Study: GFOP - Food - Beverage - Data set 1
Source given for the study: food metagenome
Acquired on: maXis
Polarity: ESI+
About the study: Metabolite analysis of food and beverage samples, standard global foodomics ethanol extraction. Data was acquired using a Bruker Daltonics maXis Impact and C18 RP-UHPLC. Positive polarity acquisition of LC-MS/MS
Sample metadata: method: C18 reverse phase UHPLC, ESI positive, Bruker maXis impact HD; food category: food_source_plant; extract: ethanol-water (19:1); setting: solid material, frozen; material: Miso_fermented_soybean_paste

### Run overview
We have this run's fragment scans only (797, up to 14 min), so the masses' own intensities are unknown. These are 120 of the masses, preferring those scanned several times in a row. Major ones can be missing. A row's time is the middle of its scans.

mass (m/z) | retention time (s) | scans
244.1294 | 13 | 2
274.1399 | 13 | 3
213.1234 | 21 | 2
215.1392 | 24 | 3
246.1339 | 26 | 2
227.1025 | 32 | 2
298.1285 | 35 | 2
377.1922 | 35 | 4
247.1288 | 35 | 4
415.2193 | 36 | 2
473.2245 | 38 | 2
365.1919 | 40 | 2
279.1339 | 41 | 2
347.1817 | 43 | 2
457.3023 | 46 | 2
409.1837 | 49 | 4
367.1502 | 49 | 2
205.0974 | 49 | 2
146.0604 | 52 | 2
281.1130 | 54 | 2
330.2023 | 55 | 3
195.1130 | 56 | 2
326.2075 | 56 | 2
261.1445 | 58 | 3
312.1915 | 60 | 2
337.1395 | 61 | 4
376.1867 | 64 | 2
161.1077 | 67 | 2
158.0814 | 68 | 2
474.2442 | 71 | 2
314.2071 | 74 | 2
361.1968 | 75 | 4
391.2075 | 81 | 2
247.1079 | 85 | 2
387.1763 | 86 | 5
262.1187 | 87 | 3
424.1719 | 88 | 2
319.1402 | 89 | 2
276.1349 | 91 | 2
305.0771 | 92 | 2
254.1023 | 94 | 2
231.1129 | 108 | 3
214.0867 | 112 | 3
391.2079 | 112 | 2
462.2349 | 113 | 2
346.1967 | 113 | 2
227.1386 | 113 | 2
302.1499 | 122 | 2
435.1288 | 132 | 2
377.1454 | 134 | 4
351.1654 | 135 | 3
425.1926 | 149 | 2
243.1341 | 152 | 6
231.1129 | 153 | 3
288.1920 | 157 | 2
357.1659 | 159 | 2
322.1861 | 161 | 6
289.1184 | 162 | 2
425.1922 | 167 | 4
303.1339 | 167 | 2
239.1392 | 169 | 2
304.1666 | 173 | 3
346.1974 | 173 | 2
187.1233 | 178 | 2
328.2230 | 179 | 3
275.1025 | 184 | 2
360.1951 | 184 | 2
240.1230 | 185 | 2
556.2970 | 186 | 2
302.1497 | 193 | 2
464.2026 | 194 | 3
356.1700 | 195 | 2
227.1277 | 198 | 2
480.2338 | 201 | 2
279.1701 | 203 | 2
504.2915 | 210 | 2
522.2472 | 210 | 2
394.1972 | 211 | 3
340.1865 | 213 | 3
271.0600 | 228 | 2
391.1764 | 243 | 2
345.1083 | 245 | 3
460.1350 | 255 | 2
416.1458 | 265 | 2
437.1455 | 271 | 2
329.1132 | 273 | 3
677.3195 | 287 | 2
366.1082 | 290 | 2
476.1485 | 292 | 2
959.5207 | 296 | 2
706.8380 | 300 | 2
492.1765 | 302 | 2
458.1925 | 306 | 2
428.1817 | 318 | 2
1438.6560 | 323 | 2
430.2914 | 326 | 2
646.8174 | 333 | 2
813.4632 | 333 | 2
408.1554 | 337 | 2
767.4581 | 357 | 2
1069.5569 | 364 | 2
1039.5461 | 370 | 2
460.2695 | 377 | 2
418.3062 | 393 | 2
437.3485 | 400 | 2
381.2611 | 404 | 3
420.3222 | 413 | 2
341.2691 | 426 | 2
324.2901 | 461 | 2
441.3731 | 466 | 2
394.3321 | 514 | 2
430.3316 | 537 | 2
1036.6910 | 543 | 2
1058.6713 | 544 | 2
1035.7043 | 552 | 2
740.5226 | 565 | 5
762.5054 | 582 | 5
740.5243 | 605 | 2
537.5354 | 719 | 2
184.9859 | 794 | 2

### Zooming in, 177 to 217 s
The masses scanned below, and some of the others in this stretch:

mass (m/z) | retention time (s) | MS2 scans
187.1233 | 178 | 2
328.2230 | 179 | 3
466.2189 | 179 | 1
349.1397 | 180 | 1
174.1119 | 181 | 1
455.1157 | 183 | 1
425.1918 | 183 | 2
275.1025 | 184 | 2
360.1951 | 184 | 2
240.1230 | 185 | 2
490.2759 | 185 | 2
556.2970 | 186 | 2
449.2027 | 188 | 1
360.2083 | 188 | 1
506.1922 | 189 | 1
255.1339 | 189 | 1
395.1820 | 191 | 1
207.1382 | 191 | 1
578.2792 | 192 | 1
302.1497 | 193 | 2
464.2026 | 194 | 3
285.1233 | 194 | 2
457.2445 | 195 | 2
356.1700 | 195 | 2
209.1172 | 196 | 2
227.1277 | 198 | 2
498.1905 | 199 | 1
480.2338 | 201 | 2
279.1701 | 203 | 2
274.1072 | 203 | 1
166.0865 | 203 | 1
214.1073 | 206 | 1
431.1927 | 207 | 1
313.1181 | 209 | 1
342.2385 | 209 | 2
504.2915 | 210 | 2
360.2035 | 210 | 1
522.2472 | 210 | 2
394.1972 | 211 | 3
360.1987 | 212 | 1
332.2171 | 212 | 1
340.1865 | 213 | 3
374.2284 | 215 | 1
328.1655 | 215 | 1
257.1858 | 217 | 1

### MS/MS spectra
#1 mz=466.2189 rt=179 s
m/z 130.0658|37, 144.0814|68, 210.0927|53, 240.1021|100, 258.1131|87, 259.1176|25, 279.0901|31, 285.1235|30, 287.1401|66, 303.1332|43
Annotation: Ion C22H32N3O8+, likely [M+H]+ of C22H31N3O8; structure open. (p = 0.92). Likely class: Carboxylic acids and derivatives.
Peak formulas, by exact mass: m/z 130.0658 C9H8N+; m/z 144.0814 C10H10N+; m/z 210.0927 C14H12NO+; m/z 240.1021 C15H14NO2+; m/z 258.1131 C15H16NO3+; m/z 285.1235 C16H17N2O3+; m/z 287.1401 C16H19N2O3+; m/z 303.1332 C13H21NO7+•

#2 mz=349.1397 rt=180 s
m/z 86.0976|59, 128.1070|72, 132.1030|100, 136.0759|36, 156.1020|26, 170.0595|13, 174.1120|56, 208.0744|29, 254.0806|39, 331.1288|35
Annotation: Ion formula probably C17H21N2O6+. This scan alone may not settle the call. (p = 0.72).
Peak formulas, by exact mass: m/z 86.0976 C5H12N+; m/z 128.1070 C7H14NO+; m/z 132.1030 C6H14NO2+; m/z 136.0759 C8H10NO+; m/z 156.1020 C8H14NO2+; m/z 208.0744 C11H12O4+•; m/z 331.1288 C17H19N2O5+ (H2O lost)

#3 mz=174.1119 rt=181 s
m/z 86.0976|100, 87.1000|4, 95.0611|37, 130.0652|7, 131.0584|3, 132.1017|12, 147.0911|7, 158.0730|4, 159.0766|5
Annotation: Precursor loses C2H2O to 132.1017. Small ions: 95.0611 C5H7N2+.

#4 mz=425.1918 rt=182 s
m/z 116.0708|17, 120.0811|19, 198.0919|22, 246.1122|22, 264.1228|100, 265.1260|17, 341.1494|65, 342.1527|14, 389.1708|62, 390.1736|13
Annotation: Ion C20H29N2O8+, likely [M+H]+ of C20H28N2O8; structure open. (p = 0.99). Likely class: Carboxylic acids and derivatives.
Possible structures for C20H28N2O8 [M+H]+ (probability): O=C(CNC(Cc1ccccc1)C(=O)N1CCCC1C(=O)O)C(O)C(O)C(O)CO (in silico), p=19%; O=C(O)C1CCCN1C(=O)C(Cc1ccccc1)NCC1(O)OC(CO)C(O)C1O (in silico), p=4%; not listed, p=77%
Peak formulas, by exact mass: m/z 116.0708 C5H10NO2+; m/z 120.0811 C8H10N+; m/z 198.0919 C13H12NO+; m/z 341.1494 C19H21N2O4+; m/z 389.1708 C20H25N2O6+ (2 H2O lost)

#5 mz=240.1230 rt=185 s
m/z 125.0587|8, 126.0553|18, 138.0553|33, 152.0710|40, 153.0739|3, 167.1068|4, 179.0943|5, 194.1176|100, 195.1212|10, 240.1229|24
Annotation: Ion C12H18NO4+, likely [M+H]+ of C12H17NO4; structure open. (p = 0.95). Likely class: Carboxylic acids and derivatives.
Possible structures for C12H17NO4 [M+H]+ (probability): Cc1c(O)c(=O)ccn1C(CC(C)C)C(=O)O, p=14%; Cc1cc(O)cc(=O)n1C(CC(C)C)C(=O)O, p=10%; CCC(C)C(C(=O)O)n1ccc(=O)c(O)c1C, p=4%; not listed, p=72%
Peak formulas, by exact mass: m/z 126.0553 C6H8NO2+; m/z 138.0553 C7H8NO2+; m/z 152.0710 C8H10NO2+ (C4H8O2 lost); m/z 194.1176 C11H16NO2+ (CH2O2 lost); m/z 240.1229 C12H18NO4+ precursor

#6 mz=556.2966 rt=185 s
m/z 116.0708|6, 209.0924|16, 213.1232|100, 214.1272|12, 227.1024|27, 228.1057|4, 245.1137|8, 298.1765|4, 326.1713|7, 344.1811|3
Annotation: Ion C25H42N5O9+, likely [M+H]+ of C25H41N5O9; structure open. (p = 0.98).
Possible structures for C25H41N5O9 [M+H]+ (probability): CC(=O)NC(C(=O)NC(C(=O)NC(C(=O)N1CCCC1C(=O)N1CCCC1C(=O)O)C(C)C)C(C)O)C(C)O (in silico), p=21%; not listed, p=79%
Peak formulas, by exact mass: m/z 116.0708 C5H10NO2+; m/z 209.0924 C10H13N2O3+; m/z 213.1232 C10H17N2O3+; m/z 245.1137 C10H17N2O5+; m/z 298.1765 C14H24N3O4+; m/z 326.1713 C15H24N3O5+

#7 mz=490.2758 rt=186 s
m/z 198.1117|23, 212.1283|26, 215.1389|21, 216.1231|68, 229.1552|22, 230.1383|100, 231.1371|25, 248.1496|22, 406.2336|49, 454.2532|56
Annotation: Ion C22H40N3O9+, likely [M+H]+ of C22H39N3O9; structure open. (p = 0.94). Likely class: Carboxylic acids and derivatives.
Peak formulas, by exact mass: m/z 212.1283 C11H18NO3+; m/z 215.1389 C10H19N2O3+; m/z 216.1231 C10H18NO4+; m/z 229.1552 C11H21N2O3+; m/z 231.1371 C13H17N3O+•; m/z 248.1496 C11H22NO5+; m/z 406.2336 C21H32N3O5+

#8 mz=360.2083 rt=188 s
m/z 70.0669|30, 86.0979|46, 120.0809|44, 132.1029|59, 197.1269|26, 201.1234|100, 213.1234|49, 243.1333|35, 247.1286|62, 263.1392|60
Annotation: Small ions: 132.1029 C6H14NO2+, 120.0809 C8H10N+. Possible markers: 120.0809 (phenylalanine immonium).

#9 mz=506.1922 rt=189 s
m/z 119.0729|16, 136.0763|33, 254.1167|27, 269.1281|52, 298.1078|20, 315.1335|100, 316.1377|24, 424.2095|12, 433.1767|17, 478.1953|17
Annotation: Ion C27H28N3O7+, likely [M+H]+ of C27H27N3O7; structure open. (p = 0.98). Likely class: Carboxylic acids and derivatives.
Possible structures for C27H27N3O7 [M+H]+ (probability): NC1Cc2ccc(O)c(c2)Oc2ccc(cc2)CC(C(=O)O)NC(=O)C(Cc2ccc(O)cc2)NC1=O (in silico), p=14%; NC1Cc2ccc(cc2)Oc2cc(ccc2O)CC(C(=O)O)N=C(O)C(Cc2ccc(O)cc2)N=C1O (in silico), p=3%; not listed, p=83%
Peak formulas, by exact mass: m/z 119.0729 C8H9N+•; m/z 136.0763 C8H10NO+; m/z 298.1078 C17H16NO4+; m/z 315.1335 C14H21NO7+•; m/z 433.1767 C25H25N2O5+ (C2H3NO2 lost)

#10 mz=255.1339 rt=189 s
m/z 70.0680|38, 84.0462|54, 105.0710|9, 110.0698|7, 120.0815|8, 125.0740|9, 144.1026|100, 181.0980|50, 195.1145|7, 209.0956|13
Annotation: Small ions: 144.1026 C7H14NO2+, 120.0815 C8H10N+.

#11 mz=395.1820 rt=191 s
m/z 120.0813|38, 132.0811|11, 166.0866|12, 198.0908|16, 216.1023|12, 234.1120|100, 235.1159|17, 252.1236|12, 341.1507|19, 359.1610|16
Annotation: Precursor loses 2 H2O to 359.1610, 3 H2O to 341.1507. Small ions: 132.0811 C9H10N+, 120.0813 C8H10N+. Possible markers: 120.0813 (phenylalanine immonium).

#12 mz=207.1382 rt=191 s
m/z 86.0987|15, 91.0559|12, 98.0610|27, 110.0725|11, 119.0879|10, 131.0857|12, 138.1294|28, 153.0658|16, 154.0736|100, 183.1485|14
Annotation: Small ions: 131.0857 C10H11+.

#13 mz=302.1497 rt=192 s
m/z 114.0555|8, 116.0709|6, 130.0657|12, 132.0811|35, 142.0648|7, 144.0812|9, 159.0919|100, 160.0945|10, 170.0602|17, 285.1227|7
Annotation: Formula C16H19N3O3, ion [M+H]+. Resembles trp-pro (NC(Cc1c[nH]c2ccccc12)C(=O)N1CCCC1C(=O)O) but not peak for peak; possibly an isomer. Belongs to Organic acids and derivatives / Carboxylic acids and derivatives.
Peak formulas, by exact mass: m/z 132.0811 C9H10N+; m/z 144.0812 C10H10N+; m/z 159.0919 C10H11N2+; m/z 170.0602 C11H8NO+

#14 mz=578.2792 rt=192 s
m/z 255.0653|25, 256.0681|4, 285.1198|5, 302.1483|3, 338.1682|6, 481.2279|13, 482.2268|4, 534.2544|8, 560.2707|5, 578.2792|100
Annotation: Ion formula probably C25H41N5NaO9+. (p = 0.54).
Peak formulas, by exact mass: m/z 302.1483 C14H21N3NaO3+; m/z 338.1682 C11H24N5O7+; m/z 481.2279 C20H34N4NaO8+ (C5H7NO lost); m/z 534.2544 C23H37N5NaO8+ (C2H4O lost); m/z 560.2707 C25H39N5NaO8+ (H2O lost); m/z 578.2792 C25H41N5NaO9+ precursor

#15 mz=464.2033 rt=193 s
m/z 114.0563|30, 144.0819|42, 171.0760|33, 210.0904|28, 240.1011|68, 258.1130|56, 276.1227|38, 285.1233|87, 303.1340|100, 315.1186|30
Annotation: Ion C22H30N3O8+, likely [M+H]+ of C22H29N3O8; structure open. (p = 0.90).
Possible structures for C22H29N3O8 [M+H]+ (probability): O=C(CNC(Cc1c[nH]c2ccccc12)C(=O)N1CCCC1C(=O)O)C(O)C(O)C(O)CO (in silico), p=8%; NC(Cc1cn(C2OC(CO)C(O)C(O)C2O)c2ccccc12)C(=O)N1CCCC1C(=O)O (in silico), p=3%; not listed, p=89%
Peak formulas, by exact mass: m/z 114.0563 C5H8NO2+; m/z 144.0819 C10H10N+; m/z 171.0760 C7H11N2O3+; m/z 258.1130 C15H16NO3+; m/z 285.1233 C16H17N2O3+; m/z 303.1340 C16H19N2O4+; m/z 315.1186 C13H19N2O7+

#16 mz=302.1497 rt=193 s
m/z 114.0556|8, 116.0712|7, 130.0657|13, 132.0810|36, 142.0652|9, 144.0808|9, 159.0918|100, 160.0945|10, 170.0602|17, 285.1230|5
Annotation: [M+H]+ of C16H19N3O3. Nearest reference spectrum trp-pro, NC(Cc1c[nH]c2ccccc12)C(=O)N1CCCC1C(=O)O; the fit is partial, so an isomer is as likely. Class: Carboxylic acids and derivatives.
Peak formulas, by exact mass: m/z 132.0810 C9H10N+; m/z 144.0808 C10H10N+; m/z 159.0918 C10H11N2+; m/z 170.0602 C11H8NO+

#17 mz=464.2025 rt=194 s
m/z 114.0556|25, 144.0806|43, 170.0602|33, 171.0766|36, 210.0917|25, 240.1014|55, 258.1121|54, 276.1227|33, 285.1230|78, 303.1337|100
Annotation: Ion C22H30N3O8+, likely [M+H]+ of C22H29N3O8; structure open. (p = 0.91).
Possible structures for C22H29N3O8 [M+H]+ (probability): O=C(CNC(Cc1c[nH]c2ccccc12)C(=O)N1CCCC1C(=O)O)C(O)C(O)C(O)CO (in silico), p=8%; NC(Cc1cn(C2OC(CO)C(O)C(O)C2O)c2ccccc12)C(=O)N1CCCC1C(=O)O (in silico), p=3%; not listed, p=89%
Peak formulas, by exact mass: m/z 114.0556 C5H8NO2+; m/z 144.0806 C10H10N+; m/z 170.0602 C11H8NO+; m/z 171.0766 C7H11N2O3+; m/z 210.0917 C14H12NO+; m/z 303.1337 C16H19N2O4+

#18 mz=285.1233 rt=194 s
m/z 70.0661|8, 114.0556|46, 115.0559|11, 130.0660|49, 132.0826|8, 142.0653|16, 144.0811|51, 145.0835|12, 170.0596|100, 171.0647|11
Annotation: Appears at about the same time as scan 13, and the two masses fit one molecule, C16H19N3O3, as [M+H]+ there and [M+H-NH3]+ here. That would make the ion C16H17N2O3+.
Peak formulas, by exact mass: m/z 70.0661 C4H8N+; m/z 114.0556 C5H8NO2+; m/z 130.0660 C9H8N+; m/z 142.0653 C10H8N+; m/z 144.0811 C10H10N+

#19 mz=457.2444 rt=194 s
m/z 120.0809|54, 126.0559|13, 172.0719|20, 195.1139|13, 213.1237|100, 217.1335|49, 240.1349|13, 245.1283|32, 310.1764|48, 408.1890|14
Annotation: Ion C24H33N4O5+, likely [M+H]+ of C24H32N4O5; structure open. (p = 0.96). Likely class: Polypeptides.
Possible structures for C24H32N4O5 [M+H]+ (probability): NC(Cc1ccccc1)C(=O)N1CCCC1C(=O)N1CCCC1C(=O)N1CCCC1C(=O)O (in silico), p=22%; not listed, p=78%
Peak formulas, by exact mass: m/z 120.0809 C8H10N+; m/z 126.0559 C6H8NO2+; m/z 172.0719 C6H10N3O3+; m/z 195.1139 C10H15N2O2+; m/z 213.1237 C10H17N2O3+; m/z 217.1335 C13H17N2O+; m/z 240.1349 C11H18N3O3+; m/z 245.1283 C14H17N2O2+; m/z 310.1764 C15H24N3O4+

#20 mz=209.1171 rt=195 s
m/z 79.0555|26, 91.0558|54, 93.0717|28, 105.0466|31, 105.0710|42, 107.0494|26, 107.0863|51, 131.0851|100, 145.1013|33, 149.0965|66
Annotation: The ion is C12H17O3+. (p = 1.00).
Peak formulas, by exact mass: m/z 79.0555 C6H7+; m/z 105.0710 C8H9+; m/z 107.0494 C7H7O+; m/z 107.0863 C8H11+; m/z 131.0851 C10H11+ (C2H6O3 lost); m/z 145.1013 C11H13+ (CH2O2 + H2O lost); m/z 149.0965 C10H13O+ (C2H4O2 lost)

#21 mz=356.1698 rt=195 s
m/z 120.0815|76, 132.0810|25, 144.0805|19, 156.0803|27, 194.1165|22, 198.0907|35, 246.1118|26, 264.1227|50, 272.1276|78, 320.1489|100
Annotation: Ion C17H26NO7+, likely [M+H]+ of C17H25NO7; structure open.

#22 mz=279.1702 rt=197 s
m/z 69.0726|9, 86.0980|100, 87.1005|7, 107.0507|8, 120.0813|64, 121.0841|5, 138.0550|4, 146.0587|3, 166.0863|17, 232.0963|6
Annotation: Ion formula probably C15H23N2O3+. This scan alone may not settle the call. Some main peaks are unassigned, so the spectrum may be mixed.

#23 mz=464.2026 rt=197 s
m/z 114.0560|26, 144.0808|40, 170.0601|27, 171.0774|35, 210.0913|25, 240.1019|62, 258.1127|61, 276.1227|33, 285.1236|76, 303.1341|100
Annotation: Ion C22H30N3O8+, likely [M+H]+ of C22H29N3O8; structure open. (p = 0.91).
Possible structures for C22H29N3O8 [M+H]+ (probability): O=C(CNC(Cc1c[nH]c2ccccc12)C(=O)N1CCCC1C(=O)O)C(O)C(O)C(O)CO (in silico), p=8%; NC(Cc1cn(C2OC(CO)C(O)C(O)C2O)c2ccccc12)C(=O)N1CCCC1C(=O)O (in silico), p=3%; not listed, p=89%
Peak formulas, by exact mass: m/z 114.0560 C5H8NO2+; m/z 144.0808 C10H10N+; m/z 170.0601 C11H8NO+; m/z 171.0774 C7H11N2O3+; m/z 210.0913 C14H12NO+; m/z 240.1019 C15H14NO2+; m/z 258.1127 C15H16NO3+; m/z 285.1236 C16H17N2O3+; m/z 303.1341 C16H19N2O4+

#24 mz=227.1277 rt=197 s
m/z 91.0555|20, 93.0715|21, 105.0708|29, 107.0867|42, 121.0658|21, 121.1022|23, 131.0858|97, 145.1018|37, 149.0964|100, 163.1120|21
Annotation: [M+H]+, C12H18O4, O=C(O)CC1CCC(=O)C1CC=CCCO, 12-hydroxyjasmonic acid [level 2]. (Fatty Acyls).
Peak formulas, by exact mass: m/z 91.0555 C7H7+; m/z 105.0708 C8H9+; m/z 107.0867 C8H11+; m/z 121.0658 C8H9O+; m/z 121.1022 C9H13+; m/z 131.0858 C10H11+; m/z 145.1018 C11H13+; m/z 149.0964 C10H13O+ (C2H6O3 lost); m/z 163.1120 C11H15O+ (CH2O2 + H2O lost)

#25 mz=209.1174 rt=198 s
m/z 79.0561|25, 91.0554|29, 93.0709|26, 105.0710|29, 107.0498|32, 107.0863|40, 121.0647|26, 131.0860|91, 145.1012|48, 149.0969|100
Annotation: Appears at about the same time as scan 24, and the two masses fit one molecule, C12H18O4, as [M+H]+ there and [M+H-H2O]+ here. So this ion is probably C12H17O3+.
Peak formulas, by exact mass: m/z 91.0554 C7H7+; m/z 93.0709 C7H9+; m/z 105.0710 C8H9+; m/z 107.0498 C7H7O+; m/z 107.0863 C8H11+; m/z 121.0647 C8H9O+ (C4H8O2 lost); m/z 131.0860 C10H11+ (C2H6O3 lost); m/z 145.1012 C11H13+ (CH2O2 + H2O lost); m/z 149.0969 C10H13O+ (C2H4O2 lost)

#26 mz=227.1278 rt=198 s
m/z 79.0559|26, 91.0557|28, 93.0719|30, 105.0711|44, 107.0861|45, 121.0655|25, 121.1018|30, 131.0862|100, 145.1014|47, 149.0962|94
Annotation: 12-hydroxyjasmonic acid, C12H18O4, [M+H]+, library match (level 2). SMILES O=C(O)CC1CCC(=O)C1CC=CCCO. (Fatty Acyls).
Peak formulas, by exact mass: m/z 105.0711 C8H9+; m/z 107.0861 C8H11+; m/z 121.0655 C8H9O+; m/z 121.1018 C9H13+; m/z 131.0862 C10H11+; m/z 145.1014 C11H13+; m/z 149.0962 C10H13O+ (C2H6O3 lost)

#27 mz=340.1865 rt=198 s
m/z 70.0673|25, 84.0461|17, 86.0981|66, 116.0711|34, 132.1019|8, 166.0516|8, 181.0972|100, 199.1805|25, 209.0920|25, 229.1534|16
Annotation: Ion C16H26N3O5+, likely [M+H]+ of C16H25N3O5; structure open. (p = 0.91).
Possible structures for C16H25N3O5 [M+H]+ (probability): CCC(C)C(NC(=O)C1CCCN1C(=O)C1CCC(=O)N1)C(=O)O (in silico), p=6%; CC(C)CC(NC(=O)C1CCCN1C(=O)C1CCC(=O)N1)C(=O)O (in silico), p=4%; not listed, p=90%
Peak formulas, by exact mass: m/z 116.0711 C5H10NO2+; m/z 132.1019 C6H14NO2+; m/z 181.0972 C9H13N2O2+; m/z 199.1805 C11H23N2O+; m/z 209.0920 C10H13N2O3+

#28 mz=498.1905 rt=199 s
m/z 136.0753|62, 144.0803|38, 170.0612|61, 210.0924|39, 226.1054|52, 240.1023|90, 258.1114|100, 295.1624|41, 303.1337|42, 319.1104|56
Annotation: No confident match or formula.

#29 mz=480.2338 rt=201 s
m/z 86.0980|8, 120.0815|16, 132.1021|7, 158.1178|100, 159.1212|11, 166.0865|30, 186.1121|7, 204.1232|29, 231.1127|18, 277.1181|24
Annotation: Ion C23H34N3O8+, likely [M+H]+ of C23H33N3O8; structure open. (p = 0.96).
Peak formulas, by exact mass: m/z 120.0815 C8H10N+; m/z 132.1021 C6H14NO2+; m/z 158.1178 C8H16NO2+; m/z 166.0865 C9H12NO2+; m/z 186.1121 C9H16NO3+; m/z 204.1232 C9H18NO4+; m/z 231.1127 C13H15N2O2+; m/z 277.1181 C14H17N2O4+

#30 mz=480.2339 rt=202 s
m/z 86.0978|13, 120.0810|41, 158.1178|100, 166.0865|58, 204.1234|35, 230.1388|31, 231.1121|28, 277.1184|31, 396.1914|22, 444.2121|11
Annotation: Ion C23H34N3O8+, likely [M+H]+ of C23H33N3O8; structure open. (p = 0.93).
Peak formulas, by exact mass: m/z 120.0810 C8H10N+; m/z 158.1178 C8H16NO2+; m/z 166.0865 C9H12NO2+; m/z 204.1234 C9H18NO4+; m/z 230.1388 C11H20NO4+; m/z 277.1184 C14H17N2O4+; m/z 396.1914 C19H28N2O7+•

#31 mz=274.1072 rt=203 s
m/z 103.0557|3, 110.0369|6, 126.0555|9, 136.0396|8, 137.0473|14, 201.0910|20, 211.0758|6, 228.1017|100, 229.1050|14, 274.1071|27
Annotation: Ion C15H16NO4+, likely [M+H]+ of C15H15NO4; structure open. (p = 0.97). Likely class: Carboxylic acids and derivatives.
Peak formulas, by exact mass: m/z 126.0555 C6H8NO2+; m/z 136.0396 C7H6NO2+; m/z 137.0473 C7H7NO2+•; m/z 201.0910 C13H13O2+ (C2H3NO2 lost); m/z 211.0758 C14H11O2+ (CH5NO2 lost); m/z 228.1017 C14H14NO2+ (CH2O2 lost); m/z 274.1071 C15H16NO4+ precursor

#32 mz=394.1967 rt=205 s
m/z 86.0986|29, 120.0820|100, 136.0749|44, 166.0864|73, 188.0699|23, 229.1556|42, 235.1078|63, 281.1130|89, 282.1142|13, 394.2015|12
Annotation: Ion formula probably C19H28N3O6+. (p = 0.56).
Possible structures for C19H27N3O6 [M+H]+ (probability): Leu-Asp-Phe, CC(C)CC(N)C(=O)NC(CC(=O)O)C(=O)NC(Cc1ccccc1)C(=O)O, p=16%; Ile-Asp-Phe, CCC(C)C(N)C(=O)NC(CC(=O)O)C(=O)NC(Cc1ccccc1)C(=O)O, p=10%; Asp-Leu-Phe, CC(C)CC(NC(=O)C(N)CC(=O)O)C(=O)NC(Cc1ccccc1)C(=O)O, p=6%; Asp-Ile-Phe, CCC(C)C(NC(=O)C(N)CC(=O)O)C(=O)NC(Cc1ccccc1)C(=O)O, p=3%; not listed, p=65%
Peak formulas, by exact mass: m/z 120.0820 C8H10N+; m/z 166.0864 C9H12NO2+; m/z 229.1556 C11H21N2O3+; m/z 235.1078 C12H15N2O3+; m/z 281.1130 C13H17N2O5+; m/z 394.2015 C19H28N3O6+ precursor

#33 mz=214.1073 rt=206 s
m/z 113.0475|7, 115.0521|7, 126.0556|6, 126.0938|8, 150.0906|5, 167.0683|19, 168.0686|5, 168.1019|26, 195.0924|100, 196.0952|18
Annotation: Ion C10H16NO4+, likely [M+H]+ of C10H15NO4; structure open. Some main peaks are unassigned, so the spectrum may be mixed.

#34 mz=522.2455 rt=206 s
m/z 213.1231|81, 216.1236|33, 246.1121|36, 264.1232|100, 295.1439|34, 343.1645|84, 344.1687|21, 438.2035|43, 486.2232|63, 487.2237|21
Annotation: Ion C25H36N3O9+, likely [M+H]+ of C25H35N3O9; structure open. (p = 0.91). Likely class: Carboxylic acids and derivatives.
Possible structures for C25H35N3O9 [M+H]+ (probability): O=C(CNC(Cc1ccccc1)C(=O)N1CCCC1C(=O)N1CCCC1C(=O)O)C(O)C(O)C(O)CO (in silico), p=14%; O=C(O)C1CCCN1C(=O)C1CCCN1C(=O)C(Cc1ccccc1)NCC1(O)OC(CO)C(O)C1O (in silico), p=4%; not listed, p=82%
Peak formulas, by exact mass: m/z 213.1231 C10H17N2O3+; m/z 216.1236 C10H18NO4+; m/z 264.1232 C14H18NO4+; m/z 295.1439 C18H19N2O2+; m/z 343.1645 C16H25NO7+•; m/z 438.2035 C24H28N3O5+; m/z 486.2232 C25H32N3O7+ (2 H2O lost)

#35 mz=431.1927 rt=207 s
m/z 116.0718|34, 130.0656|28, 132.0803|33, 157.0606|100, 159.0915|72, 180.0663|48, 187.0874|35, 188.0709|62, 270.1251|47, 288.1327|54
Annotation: Ion formula probably C21H27N4O6+. (p = 0.79).
Peak formulas, by exact mass: m/z 116.0718 C5H10NO2+; m/z 130.0656 C9H8N+; m/z 132.0803 C9H10N+; m/z 157.0606 C6H9N2O3+; m/z 159.0915 C10H11N2+; m/z 180.0663 C9H10NO3+; m/z 187.0874 C11H11N2O+; m/z 188.0709 C11H10NO2+; m/z 270.1251 C15H16N3O2+; m/z 288.1327 C12H20N2O6+•

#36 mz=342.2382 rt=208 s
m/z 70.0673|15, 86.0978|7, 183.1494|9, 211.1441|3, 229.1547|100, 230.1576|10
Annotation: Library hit: diprotin A; C17H31N3O4; [M+H]+; CCC(C)C(N)C(=O)N1CCCC1C(=O)NC(C(=O)O)C(C)CC. Isomers are not excluded. (Organic acids and derivatives > Carboxylic acids and derivatives).
Peak formulas, by exact mass: m/z 183.1494 C10H19N2O+; m/z 211.1441 C11H19N2O2+; m/z 229.1547 C11H21N2O3+

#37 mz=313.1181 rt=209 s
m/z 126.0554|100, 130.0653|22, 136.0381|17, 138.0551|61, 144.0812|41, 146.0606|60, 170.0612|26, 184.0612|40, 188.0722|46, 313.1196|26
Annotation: Ion C17H17N2O4+, likely [M+H]+ of C17H16N2O4; structure open. (p = 0.89).
Possible structures for C17H16N2O4 [M+H]+ (probability): Calipyridone C, Cc1cc(O)cc(=O)n1C(Cc1c[nH]c2ccccc12)C(=O)O, p=52%; not listed, p=48%
Peak formulas, by exact mass: m/z 126.0554 C6H8NO2+; m/z 130.0653 C9H8N+; m/z 138.0551 C7H8NO2+; m/z 144.0812 C10H10N+; m/z 146.0606 C9H8NO+; m/z 170.0612 C11H8NO+; m/z 184.0612 C8H10NO4+; m/z 313.1196 C17H17N2O4+ precursor

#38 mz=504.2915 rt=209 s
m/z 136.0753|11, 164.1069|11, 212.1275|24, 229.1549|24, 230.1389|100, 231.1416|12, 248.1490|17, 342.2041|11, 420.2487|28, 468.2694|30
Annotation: Ion C23H42N3O9+, likely [M+H]+ of C23H41N3O9; structure open. (p = 0.95). Likely class: Carboxylic acids and derivatives.
Peak formulas, by exact mass: m/z 136.0753 C8H10NO+; m/z 164.1069 C10H14NO+; m/z 229.1549 C11H21N2O3+; m/z 230.1389 C11H20NO4+; m/z 342.2041 C16H28N3O5+

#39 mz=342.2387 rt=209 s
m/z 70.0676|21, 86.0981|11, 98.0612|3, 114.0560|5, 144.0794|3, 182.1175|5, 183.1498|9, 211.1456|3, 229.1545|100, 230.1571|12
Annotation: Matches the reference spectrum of diprotin A. Formula C17H31N3O4, ion [M+H]+, structure CCC(C)C(N)C(=O)N1CCCC1C(=O)NC(C(=O)O)C(C)CC. A positional isomer or stereoisomer could give the same spectrum. Class: Organic acids and derivatives > Carboxylic acids and derivatives.
Peak formulas, by exact mass: m/z 98.0612 C5H8NO+; m/z 183.1498 C10H19N2O+; m/z 211.1456 C11H19N2O2+; m/z 229.1545 C11H21N2O3+

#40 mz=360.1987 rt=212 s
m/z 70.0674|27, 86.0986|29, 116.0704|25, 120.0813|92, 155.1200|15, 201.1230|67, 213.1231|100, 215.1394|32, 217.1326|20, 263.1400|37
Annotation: Small ions: 120.0813 C8H10N+, 116.0704 C5H10NO2+. Possible markers: 120.0813 (phenylalanine immonium).

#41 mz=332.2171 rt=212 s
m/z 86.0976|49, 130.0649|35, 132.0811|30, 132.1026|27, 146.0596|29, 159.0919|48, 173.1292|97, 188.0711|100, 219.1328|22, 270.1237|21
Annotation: Ion C15H30N3O5+, likely [M+H]+ of C15H29N3O5; structure open. This scan alone may not settle the call. (p = 0.87).
Possible structures for C15H29N3O5 [M+H]+ (probability): Ile-Ser-Ile, CCC(C)C(N)C(=O)NC(CO)C(=O)NC(C(=O)O)C(C)CC, p=9%; Leu-Ser-Leu, CC(C)CC(N)C(=O)NC(CO)C(=O)NC(CC(C)C)C(=O)O, p=5%; Ile-Ser-Leu, CCC(C)C(N)C(=O)NC(CO)C(=O)NC(CC(C)C)C(=O)O, p=4%; Leu-Ser-Ile, CCC(C)C(NC(=O)C(CO)NC(=O)C(N)CC(C)C)C(=O)O, p=3%; not listed, p=79%
Peak formulas, by exact mass: m/z 86.0976 C5H12N+; m/z 130.0649 C9H8N+; m/z 132.0811 C9H10N+; m/z 132.1026 C6H14NO2+; m/z 146.0596 C9H8NO+; m/z 159.0919 C10H11N2+; m/z 173.1292 C8H17N2O2+

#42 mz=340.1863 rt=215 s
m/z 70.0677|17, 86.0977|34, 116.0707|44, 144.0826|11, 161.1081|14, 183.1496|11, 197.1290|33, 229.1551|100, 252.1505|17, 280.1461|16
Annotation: Ion C16H26N3O5+, likely [M+H]+ of C16H25N3O5; structure open. (p = 0.78).
Possible structures for C16H25N3O5 [M+H]+ (probability): CCC(C)C(NC(=O)C1CCC(=O)N1)C(=O)N1CCCC1C(=O)O, p=6%; CC(C)CC(NC(=O)C1CCC(=O)N1)C(=O)N1CCCC1C(=O)O, p=5%; not listed, p=89%
Peak formulas, by exact mass: m/z 86.0977 C5H12N+; m/z 116.0707 C5H10NO2+; m/z 161.1081 C10H13N2+; m/z 183.1496 C10H19N2O+; m/z 197.1290 C10H17N2O2+; m/z 229.1551 C11H21N2O3+

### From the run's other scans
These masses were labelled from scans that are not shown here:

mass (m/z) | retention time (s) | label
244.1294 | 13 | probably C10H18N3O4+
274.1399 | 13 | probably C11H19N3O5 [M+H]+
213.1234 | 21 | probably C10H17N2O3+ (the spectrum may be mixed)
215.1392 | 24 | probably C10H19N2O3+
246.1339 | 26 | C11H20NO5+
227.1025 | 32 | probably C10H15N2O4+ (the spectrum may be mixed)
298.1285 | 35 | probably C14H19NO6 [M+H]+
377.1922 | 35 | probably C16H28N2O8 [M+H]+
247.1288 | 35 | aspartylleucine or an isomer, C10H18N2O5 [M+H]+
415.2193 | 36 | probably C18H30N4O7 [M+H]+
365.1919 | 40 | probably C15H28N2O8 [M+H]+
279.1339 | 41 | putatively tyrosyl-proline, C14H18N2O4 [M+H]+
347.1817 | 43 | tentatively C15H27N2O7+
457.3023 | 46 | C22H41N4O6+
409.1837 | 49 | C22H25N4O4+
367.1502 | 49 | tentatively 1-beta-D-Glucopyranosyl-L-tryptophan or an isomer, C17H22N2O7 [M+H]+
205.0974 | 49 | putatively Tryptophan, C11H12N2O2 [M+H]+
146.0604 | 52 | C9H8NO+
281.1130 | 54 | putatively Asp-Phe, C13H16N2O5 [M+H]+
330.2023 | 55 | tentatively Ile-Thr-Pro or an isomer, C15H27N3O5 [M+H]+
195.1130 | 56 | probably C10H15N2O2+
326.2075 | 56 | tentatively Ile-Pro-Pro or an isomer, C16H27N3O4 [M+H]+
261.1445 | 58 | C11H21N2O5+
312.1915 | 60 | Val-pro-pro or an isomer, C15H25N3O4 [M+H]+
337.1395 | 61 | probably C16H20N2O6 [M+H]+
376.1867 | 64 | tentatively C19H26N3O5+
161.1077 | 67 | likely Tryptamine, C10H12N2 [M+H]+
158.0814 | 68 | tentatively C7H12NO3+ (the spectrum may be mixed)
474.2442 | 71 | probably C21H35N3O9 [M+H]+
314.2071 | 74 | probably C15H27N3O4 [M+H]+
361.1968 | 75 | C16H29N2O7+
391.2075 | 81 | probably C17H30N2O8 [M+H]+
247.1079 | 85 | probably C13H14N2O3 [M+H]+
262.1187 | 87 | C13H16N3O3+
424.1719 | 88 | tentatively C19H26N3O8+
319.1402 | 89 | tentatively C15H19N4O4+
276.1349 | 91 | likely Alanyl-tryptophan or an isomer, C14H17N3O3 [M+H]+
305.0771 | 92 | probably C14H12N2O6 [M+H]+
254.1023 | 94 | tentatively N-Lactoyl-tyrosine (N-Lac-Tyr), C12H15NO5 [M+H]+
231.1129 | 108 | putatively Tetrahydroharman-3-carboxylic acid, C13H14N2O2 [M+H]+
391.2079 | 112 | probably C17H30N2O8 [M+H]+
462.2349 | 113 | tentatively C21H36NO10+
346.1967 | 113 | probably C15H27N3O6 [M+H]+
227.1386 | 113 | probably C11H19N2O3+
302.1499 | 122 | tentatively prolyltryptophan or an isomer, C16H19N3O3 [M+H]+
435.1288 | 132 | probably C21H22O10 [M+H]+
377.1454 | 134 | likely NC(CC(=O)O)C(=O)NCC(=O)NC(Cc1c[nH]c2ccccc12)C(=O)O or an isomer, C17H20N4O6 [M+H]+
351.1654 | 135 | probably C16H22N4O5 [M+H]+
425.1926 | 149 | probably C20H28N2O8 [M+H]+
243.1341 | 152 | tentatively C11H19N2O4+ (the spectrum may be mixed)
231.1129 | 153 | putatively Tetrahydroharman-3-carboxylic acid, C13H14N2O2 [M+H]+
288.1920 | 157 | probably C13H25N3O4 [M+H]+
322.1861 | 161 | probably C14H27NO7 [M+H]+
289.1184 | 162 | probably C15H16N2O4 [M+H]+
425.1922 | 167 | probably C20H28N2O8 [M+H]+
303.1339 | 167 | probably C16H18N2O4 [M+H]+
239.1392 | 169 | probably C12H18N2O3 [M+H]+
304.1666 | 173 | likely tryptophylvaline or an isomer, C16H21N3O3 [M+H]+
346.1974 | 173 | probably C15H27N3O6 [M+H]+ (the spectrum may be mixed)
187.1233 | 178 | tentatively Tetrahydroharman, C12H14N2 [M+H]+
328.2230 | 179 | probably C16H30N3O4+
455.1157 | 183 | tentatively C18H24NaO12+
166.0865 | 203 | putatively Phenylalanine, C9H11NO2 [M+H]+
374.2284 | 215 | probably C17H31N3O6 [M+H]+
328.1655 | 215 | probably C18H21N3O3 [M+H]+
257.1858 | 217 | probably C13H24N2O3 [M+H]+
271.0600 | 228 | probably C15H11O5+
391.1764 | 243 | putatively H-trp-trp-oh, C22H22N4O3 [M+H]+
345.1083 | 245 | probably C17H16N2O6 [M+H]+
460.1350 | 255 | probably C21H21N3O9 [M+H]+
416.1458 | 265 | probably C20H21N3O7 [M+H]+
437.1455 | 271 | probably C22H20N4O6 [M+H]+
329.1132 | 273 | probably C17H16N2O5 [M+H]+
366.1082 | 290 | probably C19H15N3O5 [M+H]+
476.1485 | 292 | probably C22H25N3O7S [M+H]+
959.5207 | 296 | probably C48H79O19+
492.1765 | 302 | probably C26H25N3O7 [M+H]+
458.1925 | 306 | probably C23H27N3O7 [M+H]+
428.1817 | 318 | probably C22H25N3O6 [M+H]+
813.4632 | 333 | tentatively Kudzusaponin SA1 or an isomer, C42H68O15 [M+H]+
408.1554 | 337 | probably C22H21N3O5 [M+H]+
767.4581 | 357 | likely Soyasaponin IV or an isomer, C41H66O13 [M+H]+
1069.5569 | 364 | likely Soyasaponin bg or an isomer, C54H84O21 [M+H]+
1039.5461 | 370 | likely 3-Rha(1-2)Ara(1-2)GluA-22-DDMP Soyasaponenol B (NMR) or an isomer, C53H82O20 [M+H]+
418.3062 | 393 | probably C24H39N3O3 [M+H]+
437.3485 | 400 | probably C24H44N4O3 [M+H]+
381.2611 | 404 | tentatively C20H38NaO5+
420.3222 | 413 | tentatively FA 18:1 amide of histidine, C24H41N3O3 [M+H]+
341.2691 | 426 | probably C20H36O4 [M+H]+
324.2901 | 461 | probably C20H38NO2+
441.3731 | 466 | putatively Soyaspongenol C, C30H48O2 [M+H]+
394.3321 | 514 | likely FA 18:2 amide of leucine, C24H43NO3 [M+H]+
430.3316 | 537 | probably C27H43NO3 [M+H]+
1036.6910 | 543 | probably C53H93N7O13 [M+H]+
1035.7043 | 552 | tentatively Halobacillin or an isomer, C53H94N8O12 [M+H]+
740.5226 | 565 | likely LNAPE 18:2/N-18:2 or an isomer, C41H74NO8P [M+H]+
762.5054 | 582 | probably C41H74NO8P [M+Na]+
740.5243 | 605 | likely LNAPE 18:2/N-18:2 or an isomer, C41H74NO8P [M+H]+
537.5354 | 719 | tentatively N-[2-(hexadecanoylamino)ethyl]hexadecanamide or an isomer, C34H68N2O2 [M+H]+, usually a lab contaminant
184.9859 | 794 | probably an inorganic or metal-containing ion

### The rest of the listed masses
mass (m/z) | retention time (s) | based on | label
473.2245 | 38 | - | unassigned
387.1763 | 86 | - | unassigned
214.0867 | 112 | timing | probably [M+H-NH3]+ of the molecule that gives 231.1129 (putatively Tetrahydroharman-3-carboxylic acid)
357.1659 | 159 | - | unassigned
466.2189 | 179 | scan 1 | probably C22H31N3O8 [M+H]+
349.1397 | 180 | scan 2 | tentatively C17H21N2O6+
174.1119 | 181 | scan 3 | unassigned
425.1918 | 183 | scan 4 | probably C20H28N2O8 [M+H]+
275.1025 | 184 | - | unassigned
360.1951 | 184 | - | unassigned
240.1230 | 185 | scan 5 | probably C12H17NO4 [M+H]+
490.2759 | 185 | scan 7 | probably C22H39N3O9 [M+H]+
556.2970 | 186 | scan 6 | probably C25H41N5O9 [M+H]+
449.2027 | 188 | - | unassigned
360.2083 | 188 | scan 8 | unassigned
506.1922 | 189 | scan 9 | probably C27H27N3O7 [M+H]+
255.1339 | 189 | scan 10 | unassigned
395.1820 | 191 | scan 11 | unassigned
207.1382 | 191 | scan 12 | unassigned
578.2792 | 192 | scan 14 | tentatively C25H41N5NaO9+
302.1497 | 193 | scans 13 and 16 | tentatively trp-pro or an isomer, C16H19N3O3 [M+H]+
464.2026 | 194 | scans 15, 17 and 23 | probably C22H29N3O8 [M+H]+
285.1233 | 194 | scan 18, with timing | probably [M+H-NH3]+ of the molecule that gives 302.1497 (tentatively trp-pro or an isomer)
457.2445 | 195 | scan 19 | probably C24H32N4O5 [M+H]+
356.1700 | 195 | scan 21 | probably C17H25NO7 [M+H]+
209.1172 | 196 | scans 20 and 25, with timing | probably [M+H-H2O]+ of the molecule that gives 227.1277 (putatively 12-hydroxyjasmonic acid)
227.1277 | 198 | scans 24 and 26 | putatively 12-hydroxyjasmonic acid, C12H18O4 [M+H]+
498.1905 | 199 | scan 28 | unassigned
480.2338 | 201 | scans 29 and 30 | probably C23H33N3O8 [M+H]+
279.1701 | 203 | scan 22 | tentatively C15H23N2O3+ (the spectrum may be mixed)
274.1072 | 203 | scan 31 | probably C15H15NO4 [M+H]+
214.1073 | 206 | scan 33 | probably C10H15NO4 [M+H]+ (the spectrum may be mixed)
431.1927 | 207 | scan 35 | tentatively C21H27N4O6+
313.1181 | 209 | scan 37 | probably C17H16N2O4 [M+H]+
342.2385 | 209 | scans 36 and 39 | putatively diprotin A or an isomer, C17H31N3O4 [M+H]+
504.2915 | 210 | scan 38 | probably C23H41N3O9 [M+H]+
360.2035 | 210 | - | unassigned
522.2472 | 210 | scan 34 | probably C25H35N3O9 [M+H]+
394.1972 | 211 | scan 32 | tentatively C19H28N3O6+
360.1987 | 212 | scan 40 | unassigned
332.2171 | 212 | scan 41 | probably C15H29N3O5 [M+H]+
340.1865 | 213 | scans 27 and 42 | probably C16H25N3O5 [M+H]+
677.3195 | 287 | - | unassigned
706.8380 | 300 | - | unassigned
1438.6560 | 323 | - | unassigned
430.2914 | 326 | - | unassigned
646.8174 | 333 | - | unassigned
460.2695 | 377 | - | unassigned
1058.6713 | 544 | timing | probably [M+Na]+ of the molecule that gives 1036.6910 (C53H93N7O13)

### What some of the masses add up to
- At 108 s, 2 masses probably come from one molecule, putatively Tetrahydroharman-3-carboxylic acid (C13H14N2O2): 231.1129 [M+H]+ and 214.0867 [M+H-NH3]+.
- At 193 s, 2 masses probably come from one molecule, tentatively trp-pro or an isomer (C16H19N3O3): 302.1497 [M+H]+ and 285.1233 [M+H-NH3]+.
- At 198 s, 2 masses probably come from one molecule, putatively 12-hydroxyjasmonic acid (C12H18O4): 227.1277 [M+H]+ and 209.1172 [M+H-H2O]+.
- At 543 s, 2 masses probably come from one molecule, C53H93N7O13: 1036.6910 [M+H]+ and 1058.6713 [M+Na]+.